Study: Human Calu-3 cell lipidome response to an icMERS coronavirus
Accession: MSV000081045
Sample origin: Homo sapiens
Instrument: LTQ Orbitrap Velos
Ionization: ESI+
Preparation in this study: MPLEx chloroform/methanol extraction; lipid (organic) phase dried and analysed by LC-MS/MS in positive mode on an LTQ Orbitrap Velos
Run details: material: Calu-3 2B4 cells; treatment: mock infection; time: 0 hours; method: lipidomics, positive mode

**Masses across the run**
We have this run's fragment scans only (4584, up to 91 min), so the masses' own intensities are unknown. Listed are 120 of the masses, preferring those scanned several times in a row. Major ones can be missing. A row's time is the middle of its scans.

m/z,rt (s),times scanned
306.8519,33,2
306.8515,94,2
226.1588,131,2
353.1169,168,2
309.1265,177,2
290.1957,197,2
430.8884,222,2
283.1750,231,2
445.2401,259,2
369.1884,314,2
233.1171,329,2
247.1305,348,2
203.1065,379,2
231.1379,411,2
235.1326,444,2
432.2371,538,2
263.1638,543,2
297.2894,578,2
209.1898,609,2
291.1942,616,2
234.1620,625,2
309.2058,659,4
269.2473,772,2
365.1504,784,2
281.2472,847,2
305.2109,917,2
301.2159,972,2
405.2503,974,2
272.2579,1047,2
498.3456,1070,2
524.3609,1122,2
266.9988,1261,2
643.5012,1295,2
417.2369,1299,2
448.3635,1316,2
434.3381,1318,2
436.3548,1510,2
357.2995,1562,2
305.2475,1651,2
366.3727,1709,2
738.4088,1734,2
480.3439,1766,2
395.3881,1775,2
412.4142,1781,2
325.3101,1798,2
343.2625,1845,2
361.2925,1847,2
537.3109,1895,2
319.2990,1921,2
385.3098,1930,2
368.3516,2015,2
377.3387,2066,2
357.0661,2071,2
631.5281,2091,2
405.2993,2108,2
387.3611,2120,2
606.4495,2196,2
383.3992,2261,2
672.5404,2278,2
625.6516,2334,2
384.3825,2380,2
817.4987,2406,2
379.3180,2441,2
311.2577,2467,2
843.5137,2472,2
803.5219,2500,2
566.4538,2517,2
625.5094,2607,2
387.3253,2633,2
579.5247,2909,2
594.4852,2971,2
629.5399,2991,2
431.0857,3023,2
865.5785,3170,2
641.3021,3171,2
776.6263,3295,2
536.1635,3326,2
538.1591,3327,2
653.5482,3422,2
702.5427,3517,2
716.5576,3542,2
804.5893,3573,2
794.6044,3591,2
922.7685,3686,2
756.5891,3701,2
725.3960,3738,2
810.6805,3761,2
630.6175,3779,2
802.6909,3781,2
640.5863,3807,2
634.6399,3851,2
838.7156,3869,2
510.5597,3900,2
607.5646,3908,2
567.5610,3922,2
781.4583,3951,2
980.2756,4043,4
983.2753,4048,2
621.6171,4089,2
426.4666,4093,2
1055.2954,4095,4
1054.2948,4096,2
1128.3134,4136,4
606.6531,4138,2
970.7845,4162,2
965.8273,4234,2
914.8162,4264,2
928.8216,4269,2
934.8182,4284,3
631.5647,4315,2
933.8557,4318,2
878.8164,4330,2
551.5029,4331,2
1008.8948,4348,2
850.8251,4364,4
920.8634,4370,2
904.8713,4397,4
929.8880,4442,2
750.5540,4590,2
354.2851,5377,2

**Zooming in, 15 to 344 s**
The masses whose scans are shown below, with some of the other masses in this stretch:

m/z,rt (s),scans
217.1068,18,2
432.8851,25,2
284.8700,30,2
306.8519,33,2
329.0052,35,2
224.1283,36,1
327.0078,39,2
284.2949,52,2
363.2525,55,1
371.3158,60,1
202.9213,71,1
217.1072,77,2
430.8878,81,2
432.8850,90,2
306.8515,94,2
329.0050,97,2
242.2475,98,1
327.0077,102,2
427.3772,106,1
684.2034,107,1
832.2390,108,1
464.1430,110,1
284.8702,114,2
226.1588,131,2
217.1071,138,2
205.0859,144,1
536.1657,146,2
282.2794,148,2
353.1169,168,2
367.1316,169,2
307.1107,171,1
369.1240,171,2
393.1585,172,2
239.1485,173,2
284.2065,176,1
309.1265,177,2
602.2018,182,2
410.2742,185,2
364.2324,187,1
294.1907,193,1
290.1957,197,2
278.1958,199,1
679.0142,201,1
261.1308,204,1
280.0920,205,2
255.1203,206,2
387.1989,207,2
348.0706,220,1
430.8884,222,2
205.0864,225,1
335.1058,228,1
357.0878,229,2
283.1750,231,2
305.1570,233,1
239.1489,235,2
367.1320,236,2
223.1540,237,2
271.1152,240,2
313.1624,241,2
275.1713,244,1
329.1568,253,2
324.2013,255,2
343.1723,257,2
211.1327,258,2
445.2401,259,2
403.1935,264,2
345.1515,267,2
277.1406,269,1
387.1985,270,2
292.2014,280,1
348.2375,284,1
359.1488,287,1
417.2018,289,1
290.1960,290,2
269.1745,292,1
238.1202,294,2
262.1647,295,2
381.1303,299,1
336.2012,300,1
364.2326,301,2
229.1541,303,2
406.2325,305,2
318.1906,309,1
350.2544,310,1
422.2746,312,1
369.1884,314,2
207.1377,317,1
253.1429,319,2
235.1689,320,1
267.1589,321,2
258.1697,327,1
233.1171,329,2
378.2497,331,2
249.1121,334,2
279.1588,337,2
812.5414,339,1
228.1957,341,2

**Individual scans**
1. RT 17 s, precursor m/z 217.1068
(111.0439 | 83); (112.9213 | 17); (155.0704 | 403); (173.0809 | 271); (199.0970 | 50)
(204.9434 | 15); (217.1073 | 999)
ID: Best ion formula, uncertain: C10H17O5+. This spectrum alone may not be enough to confirm it.
Peak assignments:
- 217.1073: C10H17O5+ (precursor)
- 199.0970: C10H15O4+ (H2O lost)
- 173.0809: C8H13O4+ (C2H4O lost)
- 155.0704: C8H11O3+ (C2H6O2 lost)
- 111.0439: C6H7O2+
Chance of each structure:
- bis(2-hydroxyethyl) hexanedioate, O=C(CCCCC(=O)OCCO)OCCO as [M+H-H2O]+, p=10%
- Lactone G (AA-DEG), O=C1CCCCC(=O)OCCOCCO1 as [M+H]+, p=10%
- 6-[2-(2-hydroxyethoxy)ethoxy]-6-oxohexanoic acid, O=C(O)CCCCC(=O)OCCOCCO as [M+H-H2O]+, p=7%
- none of these, p=73%

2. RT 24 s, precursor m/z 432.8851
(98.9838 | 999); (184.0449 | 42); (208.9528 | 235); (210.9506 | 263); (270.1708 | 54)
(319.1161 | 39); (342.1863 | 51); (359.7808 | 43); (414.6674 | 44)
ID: Reads as inorganic or metal-containing ion.

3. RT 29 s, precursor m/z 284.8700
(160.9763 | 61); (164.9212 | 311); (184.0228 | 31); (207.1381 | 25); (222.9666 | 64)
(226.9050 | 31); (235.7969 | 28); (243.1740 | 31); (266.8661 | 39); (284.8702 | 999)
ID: Reads as inorganic or metal-containing ion.

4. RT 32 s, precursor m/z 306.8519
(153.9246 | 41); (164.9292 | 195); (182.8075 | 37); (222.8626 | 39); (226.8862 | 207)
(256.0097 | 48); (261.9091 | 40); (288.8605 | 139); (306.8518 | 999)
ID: Reads as inorganic or metal-containing ion. This scan alone may not settle the call.

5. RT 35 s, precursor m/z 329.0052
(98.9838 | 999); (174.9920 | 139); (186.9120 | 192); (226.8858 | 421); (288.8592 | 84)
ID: Reads as inorganic or metal-containing ion.

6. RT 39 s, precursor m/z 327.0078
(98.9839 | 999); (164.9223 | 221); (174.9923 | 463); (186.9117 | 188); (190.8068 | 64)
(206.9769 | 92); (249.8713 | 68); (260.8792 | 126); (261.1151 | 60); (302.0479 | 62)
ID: Best ion formula, uncertain: C9H19Cl3O4P+.
Chance of each structure for C9H18Cl3O4P [M+H]+:
- Tris(1-chloro-2-propyl)phosphate, CC(CCl)OP(=O)(OC(C)CCl)OC(C)CCl, p=20%
- none of these, p=80%

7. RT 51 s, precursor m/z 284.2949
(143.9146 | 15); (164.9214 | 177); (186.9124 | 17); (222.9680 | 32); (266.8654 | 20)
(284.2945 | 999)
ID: Best ion formula, uncertain: C18H38NO+.

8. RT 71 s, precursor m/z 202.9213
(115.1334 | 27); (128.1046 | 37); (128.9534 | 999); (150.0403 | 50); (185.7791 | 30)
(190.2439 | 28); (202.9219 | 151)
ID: Reads as inorganic or metal-containing ion.

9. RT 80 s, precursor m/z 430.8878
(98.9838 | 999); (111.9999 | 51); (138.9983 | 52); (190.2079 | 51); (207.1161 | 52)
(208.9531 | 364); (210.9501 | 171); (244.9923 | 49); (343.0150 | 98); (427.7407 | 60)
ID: Reads as inorganic or metal-containing ion.

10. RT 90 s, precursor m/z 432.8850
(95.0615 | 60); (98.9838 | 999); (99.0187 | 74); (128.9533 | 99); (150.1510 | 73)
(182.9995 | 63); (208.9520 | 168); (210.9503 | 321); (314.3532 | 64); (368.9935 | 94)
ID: Reads as inorganic or metal-containing ion.

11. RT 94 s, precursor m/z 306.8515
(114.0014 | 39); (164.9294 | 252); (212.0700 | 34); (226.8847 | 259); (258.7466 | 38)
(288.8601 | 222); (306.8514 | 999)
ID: Reads as inorganic or metal-containing ion. This scan alone may not settle the call.

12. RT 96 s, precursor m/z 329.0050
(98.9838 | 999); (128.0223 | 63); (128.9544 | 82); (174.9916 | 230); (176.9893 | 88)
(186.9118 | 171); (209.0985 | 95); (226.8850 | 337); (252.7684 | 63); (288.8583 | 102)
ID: Reads as inorganic or metal-containing ion.

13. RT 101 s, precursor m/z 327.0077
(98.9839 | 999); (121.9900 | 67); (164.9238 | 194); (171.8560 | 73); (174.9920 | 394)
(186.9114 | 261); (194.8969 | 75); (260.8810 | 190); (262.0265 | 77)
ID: Best ion formula, uncertain: C9H19Cl3O4P+. Class: Organic phosphoric acids and derivatives.
Chance of each structure for C9H18Cl3O4P [M+H]+:
- Tris(1-chloro-2-propyl)phosphate, CC(CCl)OP(=O)(OC(C)CCl)OC(C)CCl, p=20%
- none of these, p=80%

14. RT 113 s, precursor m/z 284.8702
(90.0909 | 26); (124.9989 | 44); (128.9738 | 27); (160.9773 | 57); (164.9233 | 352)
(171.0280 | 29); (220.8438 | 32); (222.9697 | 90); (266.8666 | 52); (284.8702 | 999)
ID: Reads as inorganic or metal-containing ion. This scan alone may not settle the call.

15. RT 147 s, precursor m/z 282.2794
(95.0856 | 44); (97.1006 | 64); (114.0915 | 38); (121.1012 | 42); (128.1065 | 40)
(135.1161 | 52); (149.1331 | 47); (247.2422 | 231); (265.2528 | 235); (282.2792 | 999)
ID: Best ion formula, uncertain: C18H36NO+. This scan alone may not settle the call.
Peak assignments:
- 282.2792: C18H36NO+ (precursor)
- 265.2528: C18H33O+ (NH3 lost)
- 247.2422: C18H31+ (H2O + NH3 lost)
- 149.1331: C11H17+
- 135.1161: C10H15+
- 128.1065: C7H14NO+
- 121.1012: C9H13+
- 114.0915: C6H12NO+
- 97.1006: C7H13+
- 95.0856: C7H11+

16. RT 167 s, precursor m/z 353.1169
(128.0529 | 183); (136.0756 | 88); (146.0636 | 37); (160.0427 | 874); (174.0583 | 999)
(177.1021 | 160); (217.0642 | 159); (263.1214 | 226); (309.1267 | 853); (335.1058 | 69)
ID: Tentatively Benzylpenicilloic acid, CC1(C)SC(C(NC(=O)Cc2ccccc2)C(=O)O)NC1C(=O)O (C16H20N2O5S, [M+H]+).
Peak assignments:
- 335.1058: C16H19N2O4S+ (H2O lost)
- 309.1267: C15H21N2O3S+ (CO2 lost)
- 263.1214: C14H19N2OS+ (C2H2O4 lost)
- 217.0642: C8H13N2O3S+
- 177.1021: C10H13N2O+
- 174.0583: C7H12NO2S+
- 160.0427: C6H10NO2S+
- 136.0756: C8H10NO+
- 128.0529: C6H10NS+
Chance of each structure for C16H20N2O5S [M+H]+:
- Benzylpenicilloic acid, CC1(C)SC(C(NC(=O)Cc2ccccc2)C(=O)O)NC1C(=O)O, p=69%
- CC1(C)C(C(=O)O)N2C(=O)C(NC(=O)Cc3ccccc3)C2[SH]1O, p=7%
- none of these, p=24%

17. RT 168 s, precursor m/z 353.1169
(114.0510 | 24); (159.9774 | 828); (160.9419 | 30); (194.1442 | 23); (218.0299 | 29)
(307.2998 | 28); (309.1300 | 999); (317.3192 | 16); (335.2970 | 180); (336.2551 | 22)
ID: The ion is C16H21N2O5S+. This scan alone may not settle the call. Some main peaks are unassigned, so the spectrum may be mixed.

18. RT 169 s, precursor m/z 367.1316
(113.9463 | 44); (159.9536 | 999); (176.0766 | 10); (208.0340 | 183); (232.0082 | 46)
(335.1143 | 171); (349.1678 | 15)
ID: The ion is C17H23N2O5S+. This scan alone may not settle the call. Some main peaks are unassigned, so the spectrum may be mixed.

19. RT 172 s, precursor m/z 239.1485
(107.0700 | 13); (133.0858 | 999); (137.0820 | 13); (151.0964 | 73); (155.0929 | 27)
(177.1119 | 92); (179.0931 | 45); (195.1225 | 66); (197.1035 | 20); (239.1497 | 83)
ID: The ion is C10H23O6+. Class: Organooxygen compounds.
Peak assignments:
- 239.1497: C10H23O6+ (precursor)
- 195.1225: C8H19O5+ (C2H4O lost)
- 177.1119: C8H17O4+ (C2H6O2 lost)
- 151.0964: C6H15O4+ (C4H8O2 lost)
- 133.0858: C6H13O3+

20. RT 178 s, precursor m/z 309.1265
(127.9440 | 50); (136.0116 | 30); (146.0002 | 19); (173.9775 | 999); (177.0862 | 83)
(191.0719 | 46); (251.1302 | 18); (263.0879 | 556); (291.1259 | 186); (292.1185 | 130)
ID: The ion is C15H21N2O3S+. This scan alone may not settle the call. Some main peaks are unassigned, so the spectrum may be mixed.

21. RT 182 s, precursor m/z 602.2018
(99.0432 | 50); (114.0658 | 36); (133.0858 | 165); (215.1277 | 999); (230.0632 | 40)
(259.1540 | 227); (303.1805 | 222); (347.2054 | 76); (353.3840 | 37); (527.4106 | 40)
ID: Fragments with one fitting formula: 133.0858 C6H13O3+. Commonly read as 133.0858 (polyethylene glycol unit), though other structures fit. Ranked ion formulas (unconfirmed): C30H34N3NaO7P+, score 0.22. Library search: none.

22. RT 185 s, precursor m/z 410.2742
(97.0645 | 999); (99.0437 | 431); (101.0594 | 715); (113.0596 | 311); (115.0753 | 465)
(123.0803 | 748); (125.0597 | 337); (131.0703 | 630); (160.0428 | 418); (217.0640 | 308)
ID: C19H40NO8+; most likely C19H36O8 as [M+NH4]+. No structure assigned.
Peak assignments:
- 131.0703: C6H11O3+
- 125.0597: C7H9O2+
- 123.0803: C8H11O+
- 115.0753: C6H11O2+
- 113.0596: C6H9O2+
- 101.0594: C5H9O2+
- 99.0437: C5H7O2+
- 97.0645: C6H9O+

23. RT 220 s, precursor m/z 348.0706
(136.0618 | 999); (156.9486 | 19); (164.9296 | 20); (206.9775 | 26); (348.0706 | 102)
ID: Best ion formula, uncertain: C10H15N5O7P+.
Peak assignments:
- 348.0706: C10H15N5O7P+ (precursor)
- 136.0618: C5H6N5+
Chance of each structure for C10H14N5O7P [M+H]+:
- 2'-Adenylic acid, Nc1ncnc2c1ncn2C1OC(CO)C(O)C1OP(=O)(O)O, p=26%
- none of these, p=74%

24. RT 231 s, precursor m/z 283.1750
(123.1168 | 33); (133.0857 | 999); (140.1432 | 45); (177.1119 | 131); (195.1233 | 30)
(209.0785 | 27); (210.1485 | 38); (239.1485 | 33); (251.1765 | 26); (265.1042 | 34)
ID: [M+H]+ of C12H26O7: Hexaethylene glycol, OCCOCCOCCOCCOCCOCCO.
Peak assignments:
- 177.1119: C8H17O4+
- 133.0857: C6H13O3+
Chance of each structure for C12H26O7 [M+H]+:
- Hexaethylene glycol, OCCOCCOCCOCCOCCOCCO, p=94%
- none of these, p=6%

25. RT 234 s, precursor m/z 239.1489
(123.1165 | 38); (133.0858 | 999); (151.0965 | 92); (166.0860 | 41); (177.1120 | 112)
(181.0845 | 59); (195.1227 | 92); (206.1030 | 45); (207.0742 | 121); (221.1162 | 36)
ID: pentaethylene glycol, OCCOCCOCCOCCOCCO or a close isomer (C10H22O6, [M+H]+).
Peak assignments:
- 195.1227: C8H19O5+ (C2H4O lost)
- 177.1120: C8H17O4+ (C2H6O2 lost)
- 151.0965: C6H15O4+ (C4H8O2 lost)
- 133.0858: C6H13O3+
Chance of each structure for C10H22O6 [M+H]+:
- pentaethylene glycol, OCCOCCOCCOCCOCCO, p=45%
- none of these, p=55%

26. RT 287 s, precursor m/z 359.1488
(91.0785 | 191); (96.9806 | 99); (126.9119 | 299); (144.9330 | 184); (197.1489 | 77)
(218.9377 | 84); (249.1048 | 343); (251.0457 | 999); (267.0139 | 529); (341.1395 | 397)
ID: The ion is C20H23O6+. This scan alone may not settle the call. Some main peaks are unassigned, so the spectrum may be mixed.

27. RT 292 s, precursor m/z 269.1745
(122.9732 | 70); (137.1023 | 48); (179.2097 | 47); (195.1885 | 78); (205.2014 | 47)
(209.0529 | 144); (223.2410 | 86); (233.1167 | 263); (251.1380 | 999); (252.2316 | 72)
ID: The ion is C15H25O4+. This scan alone may not settle the call. Some main peaks are unassigned, so the spectrum may be mixed.

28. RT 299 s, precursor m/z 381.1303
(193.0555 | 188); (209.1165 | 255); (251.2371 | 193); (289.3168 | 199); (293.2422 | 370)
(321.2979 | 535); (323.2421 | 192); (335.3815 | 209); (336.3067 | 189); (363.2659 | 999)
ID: Best ion formula, uncertain: C20H22NaO6+. This scan alone may not settle the call.

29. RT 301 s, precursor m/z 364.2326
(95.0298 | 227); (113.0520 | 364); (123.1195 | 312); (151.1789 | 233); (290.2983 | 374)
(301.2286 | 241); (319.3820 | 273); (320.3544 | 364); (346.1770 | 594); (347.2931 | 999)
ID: Best ion formula, uncertain: C17H34NO7+. This ion alone may not settle the call. Some main peaks are unassigned, so the spectrum may be mixed.

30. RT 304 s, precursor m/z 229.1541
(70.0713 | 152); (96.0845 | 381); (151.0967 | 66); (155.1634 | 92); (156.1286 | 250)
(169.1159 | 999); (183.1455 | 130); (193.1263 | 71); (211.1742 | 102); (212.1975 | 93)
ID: Best ion formula, uncertain: C11H21N2O3+. This scan alone may not settle the call. Some main peaks are unassigned, so the spectrum may be mixed.

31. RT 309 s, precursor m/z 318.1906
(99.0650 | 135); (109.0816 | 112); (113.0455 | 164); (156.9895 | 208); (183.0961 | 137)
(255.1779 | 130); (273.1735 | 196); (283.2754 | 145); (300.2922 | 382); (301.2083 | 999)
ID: Best ion formula, uncertain: C15H28NO6+. This scan alone may not settle the call. Some main peaks are unassigned, so the spectrum may be mixed.

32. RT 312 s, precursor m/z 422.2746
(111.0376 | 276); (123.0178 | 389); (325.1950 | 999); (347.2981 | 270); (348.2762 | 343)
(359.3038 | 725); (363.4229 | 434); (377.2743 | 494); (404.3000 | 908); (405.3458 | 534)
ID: Best ion formula, uncertain: C20H40NO8+. This ion alone may not settle the call. Some main peaks are unassigned, so the spectrum may be mixed.

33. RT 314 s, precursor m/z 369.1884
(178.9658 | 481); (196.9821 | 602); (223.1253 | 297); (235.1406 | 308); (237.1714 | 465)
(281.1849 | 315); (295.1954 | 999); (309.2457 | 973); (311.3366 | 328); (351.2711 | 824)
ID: Best ion formula, uncertain: C17H30NaO7+. This scan alone may not settle the call. Some main peaks are unassigned, so the spectrum may be mixed.

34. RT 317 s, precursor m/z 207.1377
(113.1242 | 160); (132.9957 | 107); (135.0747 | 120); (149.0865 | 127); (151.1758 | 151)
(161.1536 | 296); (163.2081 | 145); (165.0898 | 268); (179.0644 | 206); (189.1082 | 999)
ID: The ion is C13H19O2+. This scan alone may not settle the call. Some main peaks are unassigned, so the spectrum may be mixed.

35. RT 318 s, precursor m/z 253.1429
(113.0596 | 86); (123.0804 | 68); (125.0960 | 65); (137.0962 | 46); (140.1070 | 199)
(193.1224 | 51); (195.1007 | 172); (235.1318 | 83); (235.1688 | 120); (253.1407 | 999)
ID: Precursor loses H2O to 235.1318, C2H4O2 to 193.1224. Fragments with one fitting formula: 137.0962 C9H13O+, 125.0960 C8H13O+, 123.0804 C8H11O+, 113.0596 C6H9O2+. No confident formula. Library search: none.

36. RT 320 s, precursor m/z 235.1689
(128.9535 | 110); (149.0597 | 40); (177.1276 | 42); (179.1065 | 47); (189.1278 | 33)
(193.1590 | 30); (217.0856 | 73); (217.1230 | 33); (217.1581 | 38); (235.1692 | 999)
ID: Best ion formula, uncertain: C15H23O2+.
Peak assignments:
- 235.1692: C15H23O2+ (precursor)
- 217.1581: C15H21O+ (H2O lost)
- 193.1590: C13H21O+ (C2H2O lost)
- 189.1278: C13H17O+ (C2H6O lost)
- 179.1065: C11H15O2+ (C4H8 lost)
- 177.1276: C12H17O+ (C3H6O lost)
- 149.0597: C9H9O2+ (C6H14 lost)

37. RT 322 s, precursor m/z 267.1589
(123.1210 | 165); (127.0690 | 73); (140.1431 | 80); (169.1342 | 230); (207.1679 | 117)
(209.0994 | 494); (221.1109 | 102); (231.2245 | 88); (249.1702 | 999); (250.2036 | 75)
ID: The ion is C15H23O4+. This scan alone may not settle the call. Some main peaks are unassigned, so the spectrum may be mixed.

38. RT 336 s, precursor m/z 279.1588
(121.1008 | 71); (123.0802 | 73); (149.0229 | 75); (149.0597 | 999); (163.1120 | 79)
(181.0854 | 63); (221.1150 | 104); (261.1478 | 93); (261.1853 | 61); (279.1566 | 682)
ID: The ion is C16H23O4+.
Peak assignments:
- 279.1566: C16H23O4+ (precursor)
- 261.1478: C16H21O3+ (H2O lost)
- 181.0854: C10H13O3+ (C6H10O lost)
- 163.1120: C11H15O+
- 149.0597: C9H9O2+
- 149.0229: C8H5O3+
- 123.0802: C8H11O+
- 121.1008: C9H13+

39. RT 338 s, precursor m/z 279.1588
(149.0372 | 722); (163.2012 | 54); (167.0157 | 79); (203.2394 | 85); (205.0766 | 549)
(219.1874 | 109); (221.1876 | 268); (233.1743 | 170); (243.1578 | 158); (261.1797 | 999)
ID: The ion is C16H23O4+. This scan alone may not settle the call. Some main peaks are unassigned, so the spectrum may be mixed.

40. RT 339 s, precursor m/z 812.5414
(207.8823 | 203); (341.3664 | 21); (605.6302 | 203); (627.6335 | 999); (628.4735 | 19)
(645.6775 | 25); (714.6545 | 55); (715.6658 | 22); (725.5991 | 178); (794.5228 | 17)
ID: Best ion formula, uncertain: C44H79NO10P+. This ion alone may not settle the call. Some main peaks are unassigned, so the spectrum may be mixed.

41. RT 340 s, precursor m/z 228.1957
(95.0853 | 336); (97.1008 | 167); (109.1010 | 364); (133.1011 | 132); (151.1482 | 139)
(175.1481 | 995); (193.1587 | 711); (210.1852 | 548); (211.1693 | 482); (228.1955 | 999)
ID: The ion is C13H26NO2+.
Peak assignments:
- 228.1955: C13H26NO2+ (precursor)
- 211.1693: C13H23O2+ (NH3 lost)
- 210.1852: C13H24NO+ (H2O lost)
- 193.1587: C13H21O+ (H2O + NH3 lost)
- 175.1481: C13H19+ (2 H2O + NH3 lost)
- 151.1482: C11H19+ (C2H7NO2 lost)
- 133.1011: C10H13+
- 109.1010: C8H13+
- 97.1008: C7H13+
- 95.0853: C7H11+

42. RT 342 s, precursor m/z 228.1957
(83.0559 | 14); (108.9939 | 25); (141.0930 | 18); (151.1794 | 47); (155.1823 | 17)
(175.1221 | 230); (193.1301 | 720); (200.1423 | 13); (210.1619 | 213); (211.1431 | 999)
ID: Best ion formula, uncertain: C13H26NO2+. This scan alone may not settle the call. Some main peaks are unassigned, so the spectrum may be mixed.

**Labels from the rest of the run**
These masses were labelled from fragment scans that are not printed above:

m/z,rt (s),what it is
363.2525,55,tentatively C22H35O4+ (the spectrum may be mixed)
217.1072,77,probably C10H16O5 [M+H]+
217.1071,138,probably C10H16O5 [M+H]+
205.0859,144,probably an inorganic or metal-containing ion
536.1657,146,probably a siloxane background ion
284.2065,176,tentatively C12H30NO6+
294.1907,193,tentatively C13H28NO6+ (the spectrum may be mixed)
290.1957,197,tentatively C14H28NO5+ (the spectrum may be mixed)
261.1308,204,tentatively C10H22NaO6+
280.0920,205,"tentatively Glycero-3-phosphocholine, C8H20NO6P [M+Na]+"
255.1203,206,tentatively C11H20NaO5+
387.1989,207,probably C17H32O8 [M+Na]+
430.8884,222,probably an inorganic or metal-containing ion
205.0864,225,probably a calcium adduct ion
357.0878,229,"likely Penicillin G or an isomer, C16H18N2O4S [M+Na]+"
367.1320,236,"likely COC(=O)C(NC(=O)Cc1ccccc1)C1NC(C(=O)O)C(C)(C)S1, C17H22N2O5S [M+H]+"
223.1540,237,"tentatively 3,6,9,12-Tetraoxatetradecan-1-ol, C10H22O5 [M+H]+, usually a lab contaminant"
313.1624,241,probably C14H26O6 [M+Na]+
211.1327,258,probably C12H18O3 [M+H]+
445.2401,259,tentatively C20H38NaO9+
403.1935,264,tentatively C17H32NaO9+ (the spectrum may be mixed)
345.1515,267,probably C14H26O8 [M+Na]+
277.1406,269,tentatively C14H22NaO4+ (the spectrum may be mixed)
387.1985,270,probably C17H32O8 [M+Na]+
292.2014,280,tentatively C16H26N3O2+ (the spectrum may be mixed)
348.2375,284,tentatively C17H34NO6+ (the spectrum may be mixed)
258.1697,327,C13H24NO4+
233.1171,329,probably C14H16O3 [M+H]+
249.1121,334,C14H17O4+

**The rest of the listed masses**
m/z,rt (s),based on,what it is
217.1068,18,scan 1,tentatively C10H17O5+
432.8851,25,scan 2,probably an inorganic or metal-containing ion
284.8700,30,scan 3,probably an inorganic or metal-containing ion
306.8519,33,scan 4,probably an inorganic or metal-containing ion
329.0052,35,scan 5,probably an inorganic or metal-containing ion
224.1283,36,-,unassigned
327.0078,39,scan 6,tentatively C9H19Cl3O4P+
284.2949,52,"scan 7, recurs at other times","tentatively C18H38NO+ (perhaps background, or a peak's tail)"
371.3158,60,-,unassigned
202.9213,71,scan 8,probably an inorganic or metal-containing ion
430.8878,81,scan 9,probably an inorganic or metal-containing ion
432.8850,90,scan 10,probably an inorganic or metal-containing ion
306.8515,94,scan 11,probably an inorganic or metal-containing ion
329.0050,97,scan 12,probably an inorganic or metal-containing ion
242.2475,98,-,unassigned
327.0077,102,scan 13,tentatively C9H19Cl3O4P+
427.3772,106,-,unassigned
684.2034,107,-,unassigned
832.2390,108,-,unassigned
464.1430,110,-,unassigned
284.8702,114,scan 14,probably an inorganic or metal-containing ion
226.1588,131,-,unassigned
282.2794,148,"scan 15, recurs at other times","tentatively C18H36NO+ (perhaps background, or a peak's tail)"
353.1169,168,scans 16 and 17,"tentatively Benzylpenicilloic acid, C16H20N2O5S [M+H]+"
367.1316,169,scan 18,probably C17H23N2O5S+ (the spectrum may be mixed)
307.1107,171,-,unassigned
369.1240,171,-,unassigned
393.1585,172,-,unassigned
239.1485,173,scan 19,C10H23O6+
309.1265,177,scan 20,probably C15H21N2O3S+ (the spectrum may be mixed)
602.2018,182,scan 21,unassigned
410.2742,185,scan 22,probably C19H36O8 [M+NH4]+
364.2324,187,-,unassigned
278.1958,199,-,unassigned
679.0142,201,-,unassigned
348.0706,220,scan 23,tentatively C10H15N5O7P+
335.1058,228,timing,probably [M+H]+ of the molecule that gives 357.0878 (likely Penicillin G or an isomer)
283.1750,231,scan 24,"Hexaethylene glycol, C12H26O7 [M+H]+, usually a lab contaminant"
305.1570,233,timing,"probably [M+Na]+ of the molecule that gives 283.1750 (Hexaethylene glycol), usually a lab contaminant"
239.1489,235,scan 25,"pentaethylene glycol or an isomer, C10H22O6 [M+H]+, usually a lab contaminant"
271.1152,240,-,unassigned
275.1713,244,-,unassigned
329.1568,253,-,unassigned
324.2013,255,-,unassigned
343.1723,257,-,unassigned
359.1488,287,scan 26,probably C20H23O6+ (the spectrum may be mixed)
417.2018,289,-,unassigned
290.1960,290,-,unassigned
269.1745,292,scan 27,probably C15H25O4+ (the spectrum may be mixed)
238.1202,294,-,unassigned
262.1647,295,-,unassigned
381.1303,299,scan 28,tentatively C20H22NaO6+
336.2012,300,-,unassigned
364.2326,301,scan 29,tentatively C17H34NO7+ (the spectrum may be mixed)
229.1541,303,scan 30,tentatively C11H21N2O3+ (the spectrum may be mixed)
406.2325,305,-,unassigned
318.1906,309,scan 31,tentatively C15H28NO6+ (the spectrum may be mixed)
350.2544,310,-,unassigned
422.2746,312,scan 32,tentatively C20H40NO8+ (the spectrum may be mixed)
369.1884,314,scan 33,tentatively C17H30NaO7+ (the spectrum may be mixed)
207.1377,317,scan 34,probably C13H19O2+ (the spectrum may be mixed)
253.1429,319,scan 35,unassigned
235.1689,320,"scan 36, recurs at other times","tentatively C15H23O2+ (perhaps background, or a peak's tail)"
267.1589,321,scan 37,probably C15H23O4+ (the spectrum may be mixed)
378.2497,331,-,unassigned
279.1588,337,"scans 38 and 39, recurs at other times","C16H23O4+ (perhaps background, or a peak's tail)"
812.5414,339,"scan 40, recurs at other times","tentatively C44H79NO10P+ (the spectrum may be mixed) (perhaps background, or a peak's tail)"
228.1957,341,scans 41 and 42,C13H26NO2+

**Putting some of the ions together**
- At 229 s, 2 masses probably come from one molecule, likely Penicillin G or an isomer (C16H18N2O4S): 357.0878 [M+Na]+ and 335.1058 [M+H]+.
- At 231 s, 2 masses probably come from one molecule, Hexaethylene glycol (C12H26O7), usually a lab contaminant: 283.1750 [M+H]+ and 305.1570 [M+Na]+.